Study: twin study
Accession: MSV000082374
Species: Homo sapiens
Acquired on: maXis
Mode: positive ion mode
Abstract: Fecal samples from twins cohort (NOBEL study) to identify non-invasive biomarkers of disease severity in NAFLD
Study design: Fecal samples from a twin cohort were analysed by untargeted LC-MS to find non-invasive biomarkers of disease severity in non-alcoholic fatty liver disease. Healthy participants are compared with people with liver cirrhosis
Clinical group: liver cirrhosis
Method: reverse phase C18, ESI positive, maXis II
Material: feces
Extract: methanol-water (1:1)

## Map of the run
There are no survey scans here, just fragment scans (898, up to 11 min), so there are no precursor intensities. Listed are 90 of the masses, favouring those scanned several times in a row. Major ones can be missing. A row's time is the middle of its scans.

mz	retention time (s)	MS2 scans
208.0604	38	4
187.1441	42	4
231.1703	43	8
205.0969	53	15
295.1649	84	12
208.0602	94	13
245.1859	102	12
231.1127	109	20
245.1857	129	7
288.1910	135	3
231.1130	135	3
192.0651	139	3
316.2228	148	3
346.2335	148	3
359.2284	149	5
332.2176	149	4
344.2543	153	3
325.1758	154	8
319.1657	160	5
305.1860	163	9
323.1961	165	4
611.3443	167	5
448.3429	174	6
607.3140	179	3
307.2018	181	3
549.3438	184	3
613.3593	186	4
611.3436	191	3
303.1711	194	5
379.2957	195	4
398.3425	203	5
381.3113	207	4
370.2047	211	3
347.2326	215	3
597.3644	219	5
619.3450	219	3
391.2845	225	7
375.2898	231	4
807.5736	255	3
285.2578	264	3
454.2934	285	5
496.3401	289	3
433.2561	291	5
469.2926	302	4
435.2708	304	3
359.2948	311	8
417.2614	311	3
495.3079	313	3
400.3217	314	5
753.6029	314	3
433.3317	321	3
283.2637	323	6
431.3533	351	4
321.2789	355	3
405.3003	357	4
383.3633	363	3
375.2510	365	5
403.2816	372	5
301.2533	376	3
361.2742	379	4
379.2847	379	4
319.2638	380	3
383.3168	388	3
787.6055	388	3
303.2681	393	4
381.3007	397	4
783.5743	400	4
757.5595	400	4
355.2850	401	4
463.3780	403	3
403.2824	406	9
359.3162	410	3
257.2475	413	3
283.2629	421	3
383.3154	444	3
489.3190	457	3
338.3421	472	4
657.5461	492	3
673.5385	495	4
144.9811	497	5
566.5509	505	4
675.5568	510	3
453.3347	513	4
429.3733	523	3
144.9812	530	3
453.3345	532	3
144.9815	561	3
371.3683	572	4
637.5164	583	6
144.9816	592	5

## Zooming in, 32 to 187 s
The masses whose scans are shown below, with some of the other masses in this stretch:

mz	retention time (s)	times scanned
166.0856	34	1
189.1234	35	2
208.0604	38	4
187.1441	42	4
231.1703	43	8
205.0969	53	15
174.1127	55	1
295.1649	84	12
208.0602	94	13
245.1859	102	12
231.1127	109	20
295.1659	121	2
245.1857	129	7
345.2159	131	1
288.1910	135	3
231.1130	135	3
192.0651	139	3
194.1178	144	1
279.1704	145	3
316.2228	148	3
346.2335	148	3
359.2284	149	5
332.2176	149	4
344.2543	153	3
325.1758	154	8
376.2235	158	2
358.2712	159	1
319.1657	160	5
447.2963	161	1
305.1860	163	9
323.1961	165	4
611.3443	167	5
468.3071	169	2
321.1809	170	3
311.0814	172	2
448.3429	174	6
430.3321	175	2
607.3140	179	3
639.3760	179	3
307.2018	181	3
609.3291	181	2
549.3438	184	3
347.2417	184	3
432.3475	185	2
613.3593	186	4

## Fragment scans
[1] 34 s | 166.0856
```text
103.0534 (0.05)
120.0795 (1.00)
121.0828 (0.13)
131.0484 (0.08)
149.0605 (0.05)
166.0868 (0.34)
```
[M+H]+ of Phenylalanine (C9H11NO2); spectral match. OC(=O)C(N)Cc1ccccc1.
Annotated peaks: 166.0868: precursor; 131.0484: C9H7O+; 120.0795: C8H10N+; 103.0534: C8H7+

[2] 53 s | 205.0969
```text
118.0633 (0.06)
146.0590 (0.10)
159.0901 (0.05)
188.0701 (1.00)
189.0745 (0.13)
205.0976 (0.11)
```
Neutral formula C11H12N2O2 ([M+H]+); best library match Tryptophan, SMILES NC(Cc1c[nH]c2ccccc12)C(=O)O. Ambiguous: O=C(O)CNCc1c[nH]c2ccccc12 fits too.
Annotated peaks: 205.0976: precursor; 188.0701: C11H10NO2+; 146.0590: C9H8NO+

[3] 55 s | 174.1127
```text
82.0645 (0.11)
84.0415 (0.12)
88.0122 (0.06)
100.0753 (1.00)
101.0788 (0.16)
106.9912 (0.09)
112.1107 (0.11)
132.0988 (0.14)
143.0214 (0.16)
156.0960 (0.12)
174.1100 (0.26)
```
C8H16NO3+; most likely C8H15NO3 as [M+H]+. No structure assigned. Confidence 0.90.
Chance of each structure for C8H15NO3 [M+H]+: methyl 3-morpholin-4-ylpropanoate, COC(=O)CCN1CCOCC1, p=0.20; other, p=0.80
Annotated peaks: 174.1100: precursor; 112.1107: C7H14N+; 100.0753: C5H10NO+; 82.0645: C5H8N+

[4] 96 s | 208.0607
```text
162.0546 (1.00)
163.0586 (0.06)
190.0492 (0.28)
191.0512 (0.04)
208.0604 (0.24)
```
C10H10NO4+; most likely C10H9NO4 as [M+H]+. No structure assigned. Confidence 0.98.
Chance of each structure for C10H9NO4 [M+H]+: 2-(6-hydroxy-2-oxo-1,3-dihydroindol-3-yl)acetic acid, O=C(O)CC1C(=O)Nc2cc(O)ccc21, p=0.08; 2-(7-hydroxy-2-oxo-1,3-dihydroindol-3-yl)acetic acid, O=C(O)CC1C(=O)Nc2c(O)cccc21, p=0.07; 2-(5-hydroxy-2-oxo-1,3-dihydroindol-3-yl)acetic acid, O=C(O)CC1C(=O)Nc2ccc(O)cc21 (in silico), p=0.05; other, p=0.80
Annotated peaks: 208.0604: precursor; 190.0492: C10H8NO3+; 162.0546: C9H8NO2+

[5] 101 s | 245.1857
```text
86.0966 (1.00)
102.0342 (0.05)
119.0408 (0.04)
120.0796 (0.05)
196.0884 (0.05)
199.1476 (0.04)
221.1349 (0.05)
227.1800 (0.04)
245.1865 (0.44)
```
C12H25N2O3+; most likely C12H24N2O3 as [M+H]+. No structure assigned. Confidence 0.97.
Chance of each structure for C12H24N2O3 [M+H]+: Leucylleucine, CC(C)CC(N)C(=O)NC(CC(C)C)C(=O)O, p=0.26; H-Leu-Ile-OH, CCC(C)C(NC(=O)C(N)CC(C)C)C(=O)O, p=0.05; other, p=0.69
Annotated peaks: 245.1865: precursor; 120.0796: C8H10N+; 102.0342: C7H4N+; 86.0966: C5H12N+

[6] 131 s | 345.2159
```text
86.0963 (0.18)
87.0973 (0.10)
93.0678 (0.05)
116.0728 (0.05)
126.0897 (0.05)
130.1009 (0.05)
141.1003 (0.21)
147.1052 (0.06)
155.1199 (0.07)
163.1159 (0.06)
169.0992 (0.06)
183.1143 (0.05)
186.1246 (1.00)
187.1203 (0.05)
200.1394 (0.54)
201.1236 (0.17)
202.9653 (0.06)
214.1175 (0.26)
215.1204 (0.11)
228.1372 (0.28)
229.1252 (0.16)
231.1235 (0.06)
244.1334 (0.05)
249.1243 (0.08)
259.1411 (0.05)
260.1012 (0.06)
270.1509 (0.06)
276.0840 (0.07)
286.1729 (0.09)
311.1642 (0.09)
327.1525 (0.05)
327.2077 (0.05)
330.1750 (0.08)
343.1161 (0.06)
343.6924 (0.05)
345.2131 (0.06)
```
Tentative composition C20H29N2O3+. Confidence 0.59.
Annotated peaks: 345.2131: precursor; 327.2077: C20H27N2O2+; 249.1243: C13H17N2O3+; 244.1334: C15H18NO2+; 228.1372: C15H18NO+; 201.1236: C9H17N2O3+; 86.0963: C5H12N+

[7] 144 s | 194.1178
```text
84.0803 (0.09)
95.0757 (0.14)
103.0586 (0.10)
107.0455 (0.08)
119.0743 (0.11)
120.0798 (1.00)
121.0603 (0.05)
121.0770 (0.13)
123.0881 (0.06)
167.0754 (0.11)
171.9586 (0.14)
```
C11H16NO2+; most likely C11H15NO2 as [M+H]+. No structure assigned. Confidence 0.96.
Chance of each structure for C11H15NO2 [M+H]+: Ethyl L-phenylalanate, CCOC(=O)C(N)Cc1ccccc1, p=0.20; COCCc1ccc(NC(C)=O)cc1 (in silico), p=0.03; other, p=0.77
Annotated peaks: 120.0798: C8H10N+; 84.0803: C5H10N+

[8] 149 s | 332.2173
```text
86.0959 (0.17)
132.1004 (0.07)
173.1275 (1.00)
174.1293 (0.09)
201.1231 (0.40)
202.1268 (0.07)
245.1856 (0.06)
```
C15H30N3O5+; most likely C15H29N3O5 as [M+H]+. No structure assigned. Confidence 0.97.
Chance of each structure for C15H29N3O5 [M+H]+: Ser-Leu-Leu, CC(C)CC(NC(=O)C(CC(C)C)NC(=O)C(N)CO)C(=O)O, p=0.23; Ser-Leu-Ile, CCC(C)C(NC(=O)C(CC(C)C)NC(=O)C(N)CO)C(=O)O, p=0.09; Ser-Ile-Leu, CCC(C)C(NC(=O)C(N)CO)C(=O)NC(CC(C)C)C(=O)O, p=0.07; Ser-Ile-Ile, CCC(C)C(NC(=O)C(NC(=O)C(N)CO)C(C)CC)C(=O)O, p=0.05; other, p=0.56
Annotated peaks: 245.1856: C12H25N2O3+; 201.1231: C9H17N2O3+; 173.1275: C8H17N2O2+; 86.0959: C5H12N+

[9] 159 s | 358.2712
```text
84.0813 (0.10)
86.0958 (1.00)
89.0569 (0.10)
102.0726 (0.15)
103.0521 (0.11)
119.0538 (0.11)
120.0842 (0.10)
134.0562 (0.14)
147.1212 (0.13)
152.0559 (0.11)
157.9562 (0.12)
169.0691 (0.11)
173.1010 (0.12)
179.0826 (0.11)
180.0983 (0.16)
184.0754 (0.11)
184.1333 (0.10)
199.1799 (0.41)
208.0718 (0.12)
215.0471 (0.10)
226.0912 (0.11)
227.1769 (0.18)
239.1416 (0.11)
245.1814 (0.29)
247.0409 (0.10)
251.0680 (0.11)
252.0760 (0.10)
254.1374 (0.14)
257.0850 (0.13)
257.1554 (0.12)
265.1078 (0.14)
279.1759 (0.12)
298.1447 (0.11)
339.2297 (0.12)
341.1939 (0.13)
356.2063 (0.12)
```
Tentative composition C18H36N3O4+. This scan alone may not settle the call. Much of the strong signal is not assigned to this ion.

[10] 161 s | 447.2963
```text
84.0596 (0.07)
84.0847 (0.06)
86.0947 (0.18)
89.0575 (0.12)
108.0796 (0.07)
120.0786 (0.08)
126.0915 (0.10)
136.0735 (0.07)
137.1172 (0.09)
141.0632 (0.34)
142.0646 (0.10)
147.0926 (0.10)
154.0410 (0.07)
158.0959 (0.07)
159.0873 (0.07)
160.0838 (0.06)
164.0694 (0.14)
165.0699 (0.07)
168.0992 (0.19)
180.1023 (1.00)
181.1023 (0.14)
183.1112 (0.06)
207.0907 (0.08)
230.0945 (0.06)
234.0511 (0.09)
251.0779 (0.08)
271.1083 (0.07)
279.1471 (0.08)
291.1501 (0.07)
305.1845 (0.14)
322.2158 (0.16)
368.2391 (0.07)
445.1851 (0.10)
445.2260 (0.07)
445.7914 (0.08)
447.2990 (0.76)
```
Low-mass fragments fit 158.0959 C11H12N+, 126.0915 C7H12NO+.

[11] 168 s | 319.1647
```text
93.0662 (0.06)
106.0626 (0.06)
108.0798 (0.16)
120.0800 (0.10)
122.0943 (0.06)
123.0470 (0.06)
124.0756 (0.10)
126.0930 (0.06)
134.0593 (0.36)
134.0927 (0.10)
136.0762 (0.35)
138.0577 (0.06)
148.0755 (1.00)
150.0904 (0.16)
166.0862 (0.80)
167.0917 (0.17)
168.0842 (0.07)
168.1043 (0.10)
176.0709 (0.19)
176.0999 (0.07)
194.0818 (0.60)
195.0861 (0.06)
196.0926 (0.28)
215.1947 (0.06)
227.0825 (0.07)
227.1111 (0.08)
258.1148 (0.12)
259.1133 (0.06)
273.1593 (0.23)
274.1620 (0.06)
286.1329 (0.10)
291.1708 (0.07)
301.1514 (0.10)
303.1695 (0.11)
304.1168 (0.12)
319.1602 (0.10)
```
Tentative composition C17H23N2O4+. Confidence 0.88.
Annotated peaks: 291.1708: C16H23N2O3+; 273.1593: C16H21N2O2+; 194.0818: C10H12NO3+; 176.0709: C10H10NO2+; 166.0862: C9H12NO2+; 150.0904: C9H12NO+; 148.0755: C9H10NO+; 136.0762: C8H10NO+; 134.0593: C8H8NO+; 124.0756: C7H10NO+; 120.0800: C8H10N+; 108.0798: C7H10N+; 93.0662: C2H9N2O2+

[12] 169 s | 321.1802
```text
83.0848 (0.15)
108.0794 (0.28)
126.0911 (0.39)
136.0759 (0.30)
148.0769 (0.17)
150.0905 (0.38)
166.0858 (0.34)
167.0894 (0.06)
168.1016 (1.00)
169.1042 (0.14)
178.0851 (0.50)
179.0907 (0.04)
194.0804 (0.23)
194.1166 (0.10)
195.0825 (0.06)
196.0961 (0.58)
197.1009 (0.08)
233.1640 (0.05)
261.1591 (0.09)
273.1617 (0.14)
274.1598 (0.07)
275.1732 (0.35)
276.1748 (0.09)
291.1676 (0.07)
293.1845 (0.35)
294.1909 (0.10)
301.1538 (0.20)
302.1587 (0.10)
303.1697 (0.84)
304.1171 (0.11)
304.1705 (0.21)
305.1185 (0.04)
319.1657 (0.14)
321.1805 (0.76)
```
Composition C17H25N2O4+; not identified further. Confidence 1.00.
Annotated peaks: 321.1805: precursor; 303.1697: C17H23N2O3+; 293.1845: C16H25N2O3+; 275.1732: C16H23N2O2+; 261.1591: C15H21N2O2+; 233.1640: C14H21N2O+; 196.0961: C10H14NO3+; 194.1166: C11H16NO2+; 194.0804: C10H12NO3+; 178.0851: C10H12NO2+; 168.1016: C9H14NO2+; 166.0858: C9H12NO2+; 150.0905: C9H12NO+; 136.0759: C8H10NO+; 126.0911: C7H12NO+; 83.0848: C6H11+

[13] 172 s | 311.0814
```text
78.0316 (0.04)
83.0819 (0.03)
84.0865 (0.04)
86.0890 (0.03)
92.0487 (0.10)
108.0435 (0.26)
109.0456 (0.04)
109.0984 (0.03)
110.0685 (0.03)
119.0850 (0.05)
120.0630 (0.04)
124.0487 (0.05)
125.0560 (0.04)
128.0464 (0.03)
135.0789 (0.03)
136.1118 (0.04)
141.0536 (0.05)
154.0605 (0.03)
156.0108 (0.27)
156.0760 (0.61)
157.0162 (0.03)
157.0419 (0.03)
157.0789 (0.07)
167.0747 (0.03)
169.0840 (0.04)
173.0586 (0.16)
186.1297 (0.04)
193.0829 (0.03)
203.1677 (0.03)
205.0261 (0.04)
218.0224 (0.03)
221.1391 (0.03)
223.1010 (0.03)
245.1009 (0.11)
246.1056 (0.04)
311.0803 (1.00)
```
Formula C12H14N4O4S, ion [M+H]+. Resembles Sulfadimethoxine (COc1cc(NS(=O)(=O)c2ccc(N)cc2)nc(OC)n1) but not peak for peak; possibly an isomer. Ambiguous: Sulfadoxine (COc1ncnc(NS(=O)(=O)c2ccc(N)cc2)c1OC) fits too.
Annotated peaks: 311.0803: precursor; 218.0224: C6H8N3O4S+; 156.0760: C6H10N3O2+; 156.0108: C6H6NO2S+; 154.0605: C6H8N3O2+; 141.0536: C7H9O3+; 125.0560: C2H9N2O4+; 108.0435: C6H6NO+; 92.0487: C6H6N+

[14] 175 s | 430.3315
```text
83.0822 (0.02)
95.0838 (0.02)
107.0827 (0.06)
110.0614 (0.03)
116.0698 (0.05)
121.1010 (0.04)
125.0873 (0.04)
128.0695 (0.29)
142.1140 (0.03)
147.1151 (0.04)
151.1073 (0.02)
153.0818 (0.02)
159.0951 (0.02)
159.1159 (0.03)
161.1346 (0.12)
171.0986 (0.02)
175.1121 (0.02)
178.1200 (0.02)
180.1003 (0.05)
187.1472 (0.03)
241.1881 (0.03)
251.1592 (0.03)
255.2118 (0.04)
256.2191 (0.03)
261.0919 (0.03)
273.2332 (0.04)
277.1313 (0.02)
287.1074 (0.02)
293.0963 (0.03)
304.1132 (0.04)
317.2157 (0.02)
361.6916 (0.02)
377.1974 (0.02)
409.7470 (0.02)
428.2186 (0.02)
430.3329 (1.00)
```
Composition C27H44NO3+; not identified further. Confidence 0.92.
Annotated peaks: 430.3329: precursor; 256.2191: C19H28+•; 187.1472: C14H19+; 180.1003: C10H14NO2+; 175.1121: C12H15O+; 159.1159: C12H15+; 128.0695: C6H10NO2+; 121.1010: C9H13+; 116.0698: C5H10NO2+

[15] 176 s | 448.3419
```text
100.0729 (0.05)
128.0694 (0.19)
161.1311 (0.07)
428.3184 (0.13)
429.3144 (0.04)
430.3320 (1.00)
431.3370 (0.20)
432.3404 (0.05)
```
Composition C27H46NO4+; not identified further. Confidence 1.00.
Annotated peaks: 430.3320: C27H44NO3+; 161.1311: C12H17+; 128.0694: C6H10NO2+

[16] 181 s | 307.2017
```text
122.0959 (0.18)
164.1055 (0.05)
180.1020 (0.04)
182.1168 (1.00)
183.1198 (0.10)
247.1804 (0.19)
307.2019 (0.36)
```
Tentative composition C17H27N2O3+. Confidence 0.51.
Annotated peaks: 307.2019: precursor; 247.1804: C15H23N2O+; 182.1168: C10H16NO2+; 180.1020: C10H14NO2+; 164.1055: C10H14NO+; 122.0959: C8H12N+

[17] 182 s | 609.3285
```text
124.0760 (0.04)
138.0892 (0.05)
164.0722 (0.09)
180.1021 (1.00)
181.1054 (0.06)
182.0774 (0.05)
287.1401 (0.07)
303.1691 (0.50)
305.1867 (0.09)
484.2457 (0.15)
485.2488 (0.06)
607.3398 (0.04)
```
C33H45N4O7+; most likely C33H44N4O7 as [M+H]+. No structure assigned. Confidence 0.90.
Annotated peaks: 305.1867: C17H25N2O3+; 303.1691: C17H23N2O3+; 182.0774: C4H12N3O5+; 180.1021: C10H14NO2+; 124.0760: C7H10NO+

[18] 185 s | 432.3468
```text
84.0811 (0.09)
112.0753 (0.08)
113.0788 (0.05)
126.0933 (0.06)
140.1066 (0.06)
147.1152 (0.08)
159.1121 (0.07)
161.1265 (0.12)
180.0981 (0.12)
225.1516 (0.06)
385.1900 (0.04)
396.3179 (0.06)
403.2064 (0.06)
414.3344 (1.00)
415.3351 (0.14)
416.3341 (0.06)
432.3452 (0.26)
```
Composition C27H46NO3+; not identified further. Confidence 0.99.
Annotated peaks: 432.3452: precursor; 414.3344: C27H44NO2+; 140.1066: C8H14NO+; 112.0753: C6H10NO+; 84.0811: C5H10N+

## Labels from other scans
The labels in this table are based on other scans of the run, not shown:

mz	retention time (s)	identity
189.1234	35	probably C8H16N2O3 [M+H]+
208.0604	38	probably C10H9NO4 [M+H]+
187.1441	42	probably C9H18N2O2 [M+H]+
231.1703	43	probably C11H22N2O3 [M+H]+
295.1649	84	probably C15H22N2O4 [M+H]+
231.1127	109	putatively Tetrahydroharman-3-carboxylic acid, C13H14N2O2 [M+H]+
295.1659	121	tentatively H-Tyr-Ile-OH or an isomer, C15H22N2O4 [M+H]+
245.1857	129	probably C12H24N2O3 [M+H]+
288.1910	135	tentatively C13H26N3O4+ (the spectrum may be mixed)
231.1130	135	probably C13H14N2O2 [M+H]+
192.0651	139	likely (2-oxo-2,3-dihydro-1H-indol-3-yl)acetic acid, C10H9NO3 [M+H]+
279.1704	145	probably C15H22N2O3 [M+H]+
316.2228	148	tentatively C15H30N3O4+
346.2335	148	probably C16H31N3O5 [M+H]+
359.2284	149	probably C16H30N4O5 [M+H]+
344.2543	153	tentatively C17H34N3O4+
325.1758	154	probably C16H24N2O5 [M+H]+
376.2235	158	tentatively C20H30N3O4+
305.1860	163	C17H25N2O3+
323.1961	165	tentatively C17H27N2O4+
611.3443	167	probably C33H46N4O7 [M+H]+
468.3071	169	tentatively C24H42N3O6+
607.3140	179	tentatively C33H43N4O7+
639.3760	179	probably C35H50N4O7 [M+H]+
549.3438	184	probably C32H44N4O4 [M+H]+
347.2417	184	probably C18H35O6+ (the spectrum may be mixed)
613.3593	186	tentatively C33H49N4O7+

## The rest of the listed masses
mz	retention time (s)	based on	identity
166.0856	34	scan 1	putatively Phenylalanine, C9H11NO2 [M+H]+
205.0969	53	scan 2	putatively Tryptophan or an isomer, C11H12N2O2 [M+H]+
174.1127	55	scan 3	probably C8H15NO3 [M+H]+
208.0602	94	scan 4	probably C10H9NO4 [M+H]+
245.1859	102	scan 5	probably C12H24N2O3 [M+H]+
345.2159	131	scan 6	tentatively C20H29N2O3+
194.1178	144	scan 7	probably C11H15NO2 [M+H]+
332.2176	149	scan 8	probably C15H29N3O5 [M+H]+
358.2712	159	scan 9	tentatively C18H36N3O4+ (the spectrum may be mixed)
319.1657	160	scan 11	tentatively C17H23N2O4+
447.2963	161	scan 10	unknown
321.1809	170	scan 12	C17H25N2O4+
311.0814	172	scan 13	tentatively Sulfadimethoxine or an isomer, C12H14N4O4S [M+H]+, often an added standard
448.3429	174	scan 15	C27H46NO4+
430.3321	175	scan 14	C27H44NO3+
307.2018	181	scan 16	tentatively C17H27N2O3+
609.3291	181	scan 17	probably C33H44N4O7 [M+H]+
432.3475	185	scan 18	C27H46NO3+